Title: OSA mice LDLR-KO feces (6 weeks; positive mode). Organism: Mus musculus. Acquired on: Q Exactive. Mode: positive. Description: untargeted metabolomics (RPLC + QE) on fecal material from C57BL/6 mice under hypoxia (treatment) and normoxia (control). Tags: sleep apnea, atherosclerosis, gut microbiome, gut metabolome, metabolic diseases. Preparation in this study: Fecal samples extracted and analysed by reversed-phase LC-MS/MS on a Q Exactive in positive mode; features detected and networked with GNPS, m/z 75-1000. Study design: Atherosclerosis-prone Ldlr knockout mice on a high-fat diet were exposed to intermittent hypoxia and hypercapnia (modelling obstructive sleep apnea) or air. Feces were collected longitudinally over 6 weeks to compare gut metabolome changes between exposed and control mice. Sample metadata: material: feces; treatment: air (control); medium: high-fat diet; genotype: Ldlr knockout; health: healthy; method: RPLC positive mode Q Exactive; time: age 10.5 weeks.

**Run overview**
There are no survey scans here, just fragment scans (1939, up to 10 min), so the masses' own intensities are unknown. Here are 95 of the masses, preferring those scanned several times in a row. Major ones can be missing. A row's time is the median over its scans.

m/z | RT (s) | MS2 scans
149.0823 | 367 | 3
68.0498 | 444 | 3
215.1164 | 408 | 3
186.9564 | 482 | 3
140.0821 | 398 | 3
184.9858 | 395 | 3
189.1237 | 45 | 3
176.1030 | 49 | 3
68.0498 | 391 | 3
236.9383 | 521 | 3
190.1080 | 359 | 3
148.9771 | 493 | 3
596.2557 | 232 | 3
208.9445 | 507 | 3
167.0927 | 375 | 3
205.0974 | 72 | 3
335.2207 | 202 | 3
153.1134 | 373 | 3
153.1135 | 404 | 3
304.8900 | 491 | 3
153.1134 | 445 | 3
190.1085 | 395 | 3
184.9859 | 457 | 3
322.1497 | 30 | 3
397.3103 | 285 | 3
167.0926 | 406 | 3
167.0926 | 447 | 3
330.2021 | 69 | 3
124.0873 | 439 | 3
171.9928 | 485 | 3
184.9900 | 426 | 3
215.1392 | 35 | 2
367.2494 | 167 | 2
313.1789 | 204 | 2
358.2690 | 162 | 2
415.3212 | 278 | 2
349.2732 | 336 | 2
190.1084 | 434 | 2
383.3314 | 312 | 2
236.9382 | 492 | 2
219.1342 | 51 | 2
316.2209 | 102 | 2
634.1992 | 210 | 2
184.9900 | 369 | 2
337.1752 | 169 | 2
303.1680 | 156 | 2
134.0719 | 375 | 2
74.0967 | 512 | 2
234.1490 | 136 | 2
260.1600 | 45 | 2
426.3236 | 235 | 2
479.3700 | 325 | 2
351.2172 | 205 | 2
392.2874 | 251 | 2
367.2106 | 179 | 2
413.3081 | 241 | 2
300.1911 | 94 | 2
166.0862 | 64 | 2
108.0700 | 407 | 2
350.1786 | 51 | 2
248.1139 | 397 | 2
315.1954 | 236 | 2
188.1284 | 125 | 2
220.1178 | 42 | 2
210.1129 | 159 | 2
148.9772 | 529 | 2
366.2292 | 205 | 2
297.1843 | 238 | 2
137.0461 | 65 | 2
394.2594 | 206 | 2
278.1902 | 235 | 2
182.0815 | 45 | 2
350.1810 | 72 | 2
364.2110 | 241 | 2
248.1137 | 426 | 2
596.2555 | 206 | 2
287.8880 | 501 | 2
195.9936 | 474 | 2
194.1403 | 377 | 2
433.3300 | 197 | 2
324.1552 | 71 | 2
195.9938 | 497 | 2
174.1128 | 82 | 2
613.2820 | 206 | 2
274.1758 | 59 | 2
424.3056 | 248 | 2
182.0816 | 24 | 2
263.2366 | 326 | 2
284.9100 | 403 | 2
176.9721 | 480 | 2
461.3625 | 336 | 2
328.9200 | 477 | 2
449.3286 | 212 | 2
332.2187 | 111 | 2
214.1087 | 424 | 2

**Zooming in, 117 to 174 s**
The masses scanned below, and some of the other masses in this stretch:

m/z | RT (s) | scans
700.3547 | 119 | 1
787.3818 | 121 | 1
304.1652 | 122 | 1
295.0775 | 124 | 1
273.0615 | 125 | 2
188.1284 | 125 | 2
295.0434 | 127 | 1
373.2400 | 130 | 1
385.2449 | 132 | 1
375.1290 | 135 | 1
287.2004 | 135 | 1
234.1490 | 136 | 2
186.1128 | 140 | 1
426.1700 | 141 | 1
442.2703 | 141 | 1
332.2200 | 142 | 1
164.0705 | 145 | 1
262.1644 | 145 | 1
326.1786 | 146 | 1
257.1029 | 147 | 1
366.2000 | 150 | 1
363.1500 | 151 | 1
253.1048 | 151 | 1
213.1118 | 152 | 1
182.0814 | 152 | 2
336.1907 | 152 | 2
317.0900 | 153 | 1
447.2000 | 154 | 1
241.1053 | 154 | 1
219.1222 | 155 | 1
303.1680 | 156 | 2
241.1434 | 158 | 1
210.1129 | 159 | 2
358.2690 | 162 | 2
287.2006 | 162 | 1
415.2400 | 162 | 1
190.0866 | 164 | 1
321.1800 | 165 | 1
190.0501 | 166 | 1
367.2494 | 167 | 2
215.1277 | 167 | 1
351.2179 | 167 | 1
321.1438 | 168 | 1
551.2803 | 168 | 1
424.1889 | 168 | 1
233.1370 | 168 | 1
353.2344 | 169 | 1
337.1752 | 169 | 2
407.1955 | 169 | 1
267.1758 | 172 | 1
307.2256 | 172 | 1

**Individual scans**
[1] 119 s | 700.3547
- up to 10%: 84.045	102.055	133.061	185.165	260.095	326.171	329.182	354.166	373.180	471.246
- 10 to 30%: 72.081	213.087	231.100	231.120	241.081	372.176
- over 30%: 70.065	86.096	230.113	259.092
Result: Ion C30H50N7O12+, likely [M+H]+ of C30H49N7O12; structure open. Confidence 0.84. Class: Carboxylic acids and derivatives. This scan alone may not settle the call.
Peak assignments:
m/z 70.065 C4H8N+
m/z 72.081 C4H10N+
m/z 86.096 C5H12N+
m/z 102.055 C4H8NO2+
m/z 133.061 C4H9N2O3+
m/z 231.120 C7H15N6O3+
m/z 241.081 C10H13N2O5+
m/z 259.092 C10H15N2O6+
Ranked candidates for C30H49N7O12 [M+H]+:
0.43 CCC(C)C(NC(=O)C(CCC(=O)O)NC(=O)C(N)CCC(=O)O)C(=O)NC(C(=O)N1CCCC1C(=O)NC(CC(N)=O)C(=O)O)C(C)C
0.57 not listed

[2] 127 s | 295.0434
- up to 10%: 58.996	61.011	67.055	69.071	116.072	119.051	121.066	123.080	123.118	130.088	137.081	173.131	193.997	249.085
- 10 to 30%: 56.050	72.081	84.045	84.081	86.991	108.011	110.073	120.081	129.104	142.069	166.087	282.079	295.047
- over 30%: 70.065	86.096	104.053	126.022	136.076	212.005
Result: Tentative composition C12H8N4NaO4+. This ion alone may not settle the call. Some main peaks are unassigned, so the spectrum may be mixed.

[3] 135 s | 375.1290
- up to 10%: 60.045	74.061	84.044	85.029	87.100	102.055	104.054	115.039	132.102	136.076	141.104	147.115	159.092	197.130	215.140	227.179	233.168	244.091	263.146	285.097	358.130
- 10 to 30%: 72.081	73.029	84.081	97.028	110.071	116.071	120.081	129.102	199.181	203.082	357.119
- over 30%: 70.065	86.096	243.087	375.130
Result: Precursor loses H2O to 357.119, C5H8O4 to 243.087. Low-mass fragments fit 120.081 C8H10N+, 116.071 C5H10NO2+, 115.039 C5H7O3+, 102.055 C4H8NO2+, 86.096 C5H12N+, 85.029 C4H5O2+, 84.081 C5H10N+, 84.044 C4H6NO+, 73.029 C3H5O2+, 72.081 C4H10N+, 70.065 C4H8N+, 60.045 C2H6NO+. Ranked ion formulas (unconfirmed): C17H19N4O6+ 0.31. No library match.

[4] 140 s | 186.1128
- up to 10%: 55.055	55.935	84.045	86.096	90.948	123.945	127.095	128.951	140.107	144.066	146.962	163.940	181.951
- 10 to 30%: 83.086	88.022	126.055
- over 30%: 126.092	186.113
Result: Ion C9H16NO3+, likely [M+H]+ of C9H15NO3; structure open. Confidence 0.81.
Peak assignments:
m/z 55.055 C4H7+
m/z 83.086 C6H11+
m/z 84.045 C4H6NO+
m/z 86.096 C5H12N+
m/z 126.055 C6H8NO2+ (loss of C3H8O)
m/z 126.092 C7H12NO+ (loss of C2H4O2)
m/z 186.113 precursor

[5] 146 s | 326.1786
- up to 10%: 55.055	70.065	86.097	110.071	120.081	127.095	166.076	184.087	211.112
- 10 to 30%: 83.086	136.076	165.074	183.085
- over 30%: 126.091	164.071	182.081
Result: Ranked ion formulas (unconfirmed): C17H28NO3S+ 0.63. Top candidate: [M+H]+ of C17H27NO3S. Assuming C17H28NO3S+: peaks explained: 182.081 C9H12NO3+, 164.071 C9H10NO2+, 136.076 C8H10NO+, 126.091 C7H12NO+, 86.097 C5H12N+, 83.086 C6H11+, 70.065 C4H8N+, 55.055 C4H7+. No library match.

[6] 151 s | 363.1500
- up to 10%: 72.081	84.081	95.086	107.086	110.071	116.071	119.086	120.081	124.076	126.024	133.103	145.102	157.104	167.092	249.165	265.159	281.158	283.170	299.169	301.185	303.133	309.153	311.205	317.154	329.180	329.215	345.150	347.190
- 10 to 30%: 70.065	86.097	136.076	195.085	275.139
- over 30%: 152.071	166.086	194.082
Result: Low-mass fragments fit 120.081 C8H10N+, 119.086 C9H11+, 107.086 C8H11+, 86.097 C5H12N+, 72.081 C4H10N+, 70.065 C4H8N+. No confident formula. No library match.

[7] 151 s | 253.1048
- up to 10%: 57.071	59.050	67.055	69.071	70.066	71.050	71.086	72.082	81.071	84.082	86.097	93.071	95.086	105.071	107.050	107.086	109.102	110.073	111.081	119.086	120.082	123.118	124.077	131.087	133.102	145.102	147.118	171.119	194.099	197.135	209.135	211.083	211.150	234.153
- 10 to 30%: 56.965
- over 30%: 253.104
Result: Low-mass fragments fit 123.118 C9H15+, 111.081 C7H11O+, 109.102 C8H13+, 107.086 C8H11+, 95.086 C7H11+, 93.071 C7H9+, 81.071 C6H9+, 71.086 C5H11+, 71.050 C4H7O+, 69.071 C5H9+, 67.055 C5H7+, 59.050 C3H7O+, 57.071 C4H9+. No confident formula. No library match.

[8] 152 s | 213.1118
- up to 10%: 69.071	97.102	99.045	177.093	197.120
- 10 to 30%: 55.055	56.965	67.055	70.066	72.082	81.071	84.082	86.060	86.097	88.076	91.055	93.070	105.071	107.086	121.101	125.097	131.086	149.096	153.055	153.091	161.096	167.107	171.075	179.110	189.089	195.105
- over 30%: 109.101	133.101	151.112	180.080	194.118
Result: Precursor loses CH2O2 to 167.107, C2H4O2 to 153.091, CH2O2 + H2O to 149.096, C6H10O4 to 67.055. Low-mass fragments fit 133.101 C10H13+, 121.101 C9H13+, 109.101 C8H13+, 107.086 C8H11+, 105.071 C8H9+, 99.045 C5H7O2+, 97.102 C7H13+, 93.070 C7H9+, 91.055 C7H7+, 88.076 C4H10NO+, 84.082 C5H10N+, 81.071 C6H9+, 72.082 C4H10N+, 70.066 C4H8N+, 69.071 C5H9+, 67.055 C5H7+, 55.055 C4H7+. No confident formula. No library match.

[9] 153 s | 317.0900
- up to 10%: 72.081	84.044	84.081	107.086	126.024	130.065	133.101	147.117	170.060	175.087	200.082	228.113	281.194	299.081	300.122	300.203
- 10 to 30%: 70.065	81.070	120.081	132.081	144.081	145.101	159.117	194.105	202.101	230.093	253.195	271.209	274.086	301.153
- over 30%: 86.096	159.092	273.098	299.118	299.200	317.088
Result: Tentative composition C14H13N4O5+. This spectrum alone may not be enough to confirm it.

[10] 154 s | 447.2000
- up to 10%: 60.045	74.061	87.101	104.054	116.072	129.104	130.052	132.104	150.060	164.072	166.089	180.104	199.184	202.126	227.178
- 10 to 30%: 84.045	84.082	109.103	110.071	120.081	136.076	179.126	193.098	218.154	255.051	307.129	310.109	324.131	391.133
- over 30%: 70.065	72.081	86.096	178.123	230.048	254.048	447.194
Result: Low-mass fragments fit 120.081 C8H10N+, 116.072 C5H10NO2+, 86.096 C5H12N+, 84.082 C5H10N+, 84.045 C4H6NO+, 74.061 C3H8NO+, 72.081 C4H10N+, 70.065 C4H8N+, 60.045 C2H6NO+. No confident formula. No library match.

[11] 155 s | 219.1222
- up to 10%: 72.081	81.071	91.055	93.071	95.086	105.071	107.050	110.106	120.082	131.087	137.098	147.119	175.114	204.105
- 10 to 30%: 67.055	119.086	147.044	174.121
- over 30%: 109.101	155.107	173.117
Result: Tentatively 2-Hydroxydecanedioic acid, O=C(O)CCCCCCCC(O)C(=O)O (C10H18O5, [M+H]+). Confidence 0.56.
Peak assignments:
m/z 67.055 C5H7+
m/z 81.071 C6H9+
m/z 91.055 C7H7+
m/z 93.071 C7H9+
m/z 95.086 C7H11+
m/z 105.071 C8H9+
m/z 107.050 C7H7O+
m/z 109.101 C8H13+
m/z 119.086 C9H11+
m/z 155.107 C9H15O2+ (loss of CH2O2 + H2O)
m/z 173.117 C9H17O3+ (loss of CH2O2)
Ranked candidates for C10H18O5 [M+H]+:
0.56 2-Hydroxydecanedioic acid, O=C(O)CCCCCCCC(O)C(=O)O
0.44 not listed

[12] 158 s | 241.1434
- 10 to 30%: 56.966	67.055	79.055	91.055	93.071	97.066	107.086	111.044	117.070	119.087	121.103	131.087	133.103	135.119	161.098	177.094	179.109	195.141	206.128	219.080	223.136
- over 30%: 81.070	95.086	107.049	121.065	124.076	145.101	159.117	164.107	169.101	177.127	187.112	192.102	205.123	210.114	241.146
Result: Precursor loses 2 H2O to 205.123, 3 H2O to 187.112, CH2O2 + H2O to 177.127, C6H10O4 to 95.086. Low-mass fragments fit 107.086 C8H11+, 97.066 C6H9O+, 95.086 C7H11+, 93.071 C7H9+, 91.055 C7H7+, 81.070 C6H9+, 79.055 C6H7+, 67.055 C5H7+. No confident formula. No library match.

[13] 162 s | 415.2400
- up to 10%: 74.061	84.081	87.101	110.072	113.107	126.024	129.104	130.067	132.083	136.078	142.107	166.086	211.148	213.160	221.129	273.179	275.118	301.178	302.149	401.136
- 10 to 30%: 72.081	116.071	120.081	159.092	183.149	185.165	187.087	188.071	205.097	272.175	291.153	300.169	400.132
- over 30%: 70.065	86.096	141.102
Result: Low-mass fragments fit 159.092 C10H11N2+, 120.081 C8H10N+, 116.071 C5H10NO2+, 113.107 C6H13N2+, 86.096 C5H12N+, 84.081 C5H10N+, 72.081 C4H10N+, 70.065 C4H8N+. No confident formula. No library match.

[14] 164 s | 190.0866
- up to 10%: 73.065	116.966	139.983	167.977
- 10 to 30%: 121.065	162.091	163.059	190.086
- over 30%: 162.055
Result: Tentative composition C11H12NO2+. Confidence 0.70.
Peak assignments:
m/z 121.065 C8H9O+ (loss of C3H3NO)
m/z 162.055 C9H8NO2+ (loss of C2H4)
m/z 162.091 C10H12NO+ (loss of CO)
m/z 190.086 precursor

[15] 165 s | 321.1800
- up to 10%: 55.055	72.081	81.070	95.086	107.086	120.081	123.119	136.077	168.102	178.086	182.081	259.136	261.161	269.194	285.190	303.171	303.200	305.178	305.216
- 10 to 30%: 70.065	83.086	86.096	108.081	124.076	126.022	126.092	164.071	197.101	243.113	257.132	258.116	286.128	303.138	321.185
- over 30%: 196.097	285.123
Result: Tentative composition C17H25N2O4+. This spectrum alone may not be enough to confirm it. Confidence 0.63.
Peak assignments:
m/z 55.055 C4H7+
m/z 70.065 C4H8N+
m/z 72.081 C4H10N+
m/z 81.070 C6H9+
m/z 83.086 C6H11+
m/z 86.096 C5H12N+
m/z 95.086 C7H11+
m/z 107.086 C8H11+
m/z 108.081 C7H10N+
m/z 120.081 C8H10N+
m/z 124.076 C7H10NO+
m/z 126.092 C7H12NO+
m/z 164.071 C9H10NO2+
m/z 168.102 C9H14NO2+
m/z 178.086 C10H12NO2+
m/z 182.081 C9H12NO3+
m/z 196.097 C10H14NO3+
m/z 243.113 C14H15N2O2+
m/z 261.161 C15H21N2O2+ (loss of C2H4O2)
m/z 303.171 C17H23N2O3+ (loss of H2O)
m/z 321.185 precursor

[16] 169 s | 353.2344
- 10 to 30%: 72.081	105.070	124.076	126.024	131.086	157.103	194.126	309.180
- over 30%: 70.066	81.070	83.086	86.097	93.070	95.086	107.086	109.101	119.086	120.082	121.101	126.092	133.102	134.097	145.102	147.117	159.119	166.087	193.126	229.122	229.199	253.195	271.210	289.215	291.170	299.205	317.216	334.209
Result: Low-mass fragments fit 147.117 C11H15+, 145.102 C11H13+, 134.097 C9H12N+, 133.102 C10H13+, 131.086 C10H11+, 121.101 C9H13+, 119.086 C9H11+, 109.101 C8H13+, 107.086 C8H11+, 105.070 C8H9+, 95.086 C7H11+, 93.070 C7H9+, 86.097 C5H12N+, 83.086 C6H11+, 81.070 C6H9+, 72.081 C4H10N+, 70.066 C4H8N+. No confident formula. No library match.

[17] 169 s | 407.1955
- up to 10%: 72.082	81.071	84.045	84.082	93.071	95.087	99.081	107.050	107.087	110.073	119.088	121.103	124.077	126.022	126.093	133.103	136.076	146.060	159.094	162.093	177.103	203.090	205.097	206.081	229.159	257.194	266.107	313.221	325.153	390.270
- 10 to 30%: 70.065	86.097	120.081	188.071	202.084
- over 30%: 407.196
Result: Low-mass fragments fit 120.081 C8H10N+, 107.087 C8H11+, 107.050 C7H7O+, 99.081 C6H11O+, 95.087 C7H11+, 93.071 C7H9+, 86.097 C5H12N+, 84.082 C5H10N+, 84.045 C4H6NO+, 81.071 C6H9+, 72.082 C4H10N+, 70.065 C4H8N+. No confident formula. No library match.

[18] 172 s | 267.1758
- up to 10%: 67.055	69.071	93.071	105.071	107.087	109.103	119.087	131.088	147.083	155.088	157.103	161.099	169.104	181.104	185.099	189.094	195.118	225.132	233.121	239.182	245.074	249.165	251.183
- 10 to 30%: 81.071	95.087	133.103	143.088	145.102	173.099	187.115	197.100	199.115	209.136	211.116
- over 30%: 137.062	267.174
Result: Ion formula C19H23O+; adduct and structure open. This scan alone may not settle the call. Some main peaks are unassigned, so the spectrum may be mixed.

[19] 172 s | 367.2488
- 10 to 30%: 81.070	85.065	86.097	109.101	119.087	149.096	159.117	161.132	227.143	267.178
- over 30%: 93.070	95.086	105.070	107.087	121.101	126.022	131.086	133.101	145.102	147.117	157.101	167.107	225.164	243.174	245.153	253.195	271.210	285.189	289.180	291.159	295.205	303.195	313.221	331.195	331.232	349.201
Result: Low-mass fragments fit 161.132 C12H17+, 159.117 C12H15+, 157.101 C12H13+, 147.117 C11H15+, 145.102 C11H13+, 133.101 C10H13+, 131.086 C10H11+, 121.101 C9H13+, 109.101 C8H13+, 107.087 C8H11+, 105.070 C8H9+, 95.086 C7H11+, 93.070 C7H9+, 86.097 C5H12N+, 81.070 C6H9+. No confident formula. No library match.

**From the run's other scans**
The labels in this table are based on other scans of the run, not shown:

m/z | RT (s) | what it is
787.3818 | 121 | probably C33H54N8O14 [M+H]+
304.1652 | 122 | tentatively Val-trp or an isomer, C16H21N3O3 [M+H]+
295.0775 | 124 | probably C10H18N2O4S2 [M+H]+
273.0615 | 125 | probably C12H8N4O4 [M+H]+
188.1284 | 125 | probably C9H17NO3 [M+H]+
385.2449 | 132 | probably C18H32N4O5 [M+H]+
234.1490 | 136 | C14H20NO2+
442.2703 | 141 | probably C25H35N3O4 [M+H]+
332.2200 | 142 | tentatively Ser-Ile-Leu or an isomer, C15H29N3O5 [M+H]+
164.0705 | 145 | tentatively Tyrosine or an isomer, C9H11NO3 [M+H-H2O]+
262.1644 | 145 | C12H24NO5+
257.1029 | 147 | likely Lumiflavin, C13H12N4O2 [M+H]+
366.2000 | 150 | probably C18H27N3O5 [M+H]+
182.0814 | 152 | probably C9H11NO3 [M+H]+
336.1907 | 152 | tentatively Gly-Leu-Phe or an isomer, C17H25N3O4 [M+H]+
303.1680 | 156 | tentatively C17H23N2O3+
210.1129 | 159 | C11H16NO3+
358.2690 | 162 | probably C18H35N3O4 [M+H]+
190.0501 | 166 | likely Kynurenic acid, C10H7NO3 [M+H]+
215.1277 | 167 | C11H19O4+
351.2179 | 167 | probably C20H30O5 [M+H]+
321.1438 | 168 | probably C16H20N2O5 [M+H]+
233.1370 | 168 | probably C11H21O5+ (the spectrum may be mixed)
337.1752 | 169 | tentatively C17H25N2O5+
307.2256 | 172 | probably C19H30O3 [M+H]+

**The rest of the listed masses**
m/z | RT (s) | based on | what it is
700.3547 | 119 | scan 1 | probably C30H49N7O12 [M+H]+
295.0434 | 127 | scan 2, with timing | probably [M+Na]+ of the molecule that gives 273.0615 (C12H8N4O4)
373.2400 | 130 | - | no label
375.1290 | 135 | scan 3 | no label
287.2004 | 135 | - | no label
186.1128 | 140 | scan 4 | probably C9H15NO3 [M+H]+
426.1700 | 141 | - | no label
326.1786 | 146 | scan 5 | no label
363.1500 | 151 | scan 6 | no label
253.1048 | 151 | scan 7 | no label
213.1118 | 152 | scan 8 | no label
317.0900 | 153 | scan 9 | tentatively C14H13N4O5+
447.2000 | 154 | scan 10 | no label
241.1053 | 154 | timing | probably [M+Na]+ of the molecule that gives 219.1222 (tentatively 2-Hydroxydecanedioic acid)
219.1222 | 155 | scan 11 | tentatively 2-Hydroxydecanedioic acid, C10H18O5 [M+H]+
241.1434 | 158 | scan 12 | no label
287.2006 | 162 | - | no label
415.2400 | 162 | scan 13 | no label
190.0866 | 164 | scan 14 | tentatively C11H12NO2+
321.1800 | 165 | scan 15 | tentatively C17H25N2O4+
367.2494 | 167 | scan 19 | no label
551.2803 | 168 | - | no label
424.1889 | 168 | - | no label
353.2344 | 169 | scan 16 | no label
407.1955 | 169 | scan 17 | no label
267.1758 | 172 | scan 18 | probably C19H23O+ (the spectrum may be mixed)

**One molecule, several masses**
- At 125 s, 2 masses probably come from one molecule, C12H8N4O4: 273.0615 [M+H]+ and 295.0434 [M+Na]+.
- At 155 s, 2 masses probably come from one molecule, tentatively 2-Hydroxydecanedioic acid (C10H18O5): 219.1222 [M+H]+ and 241.1053 [M+Na]+.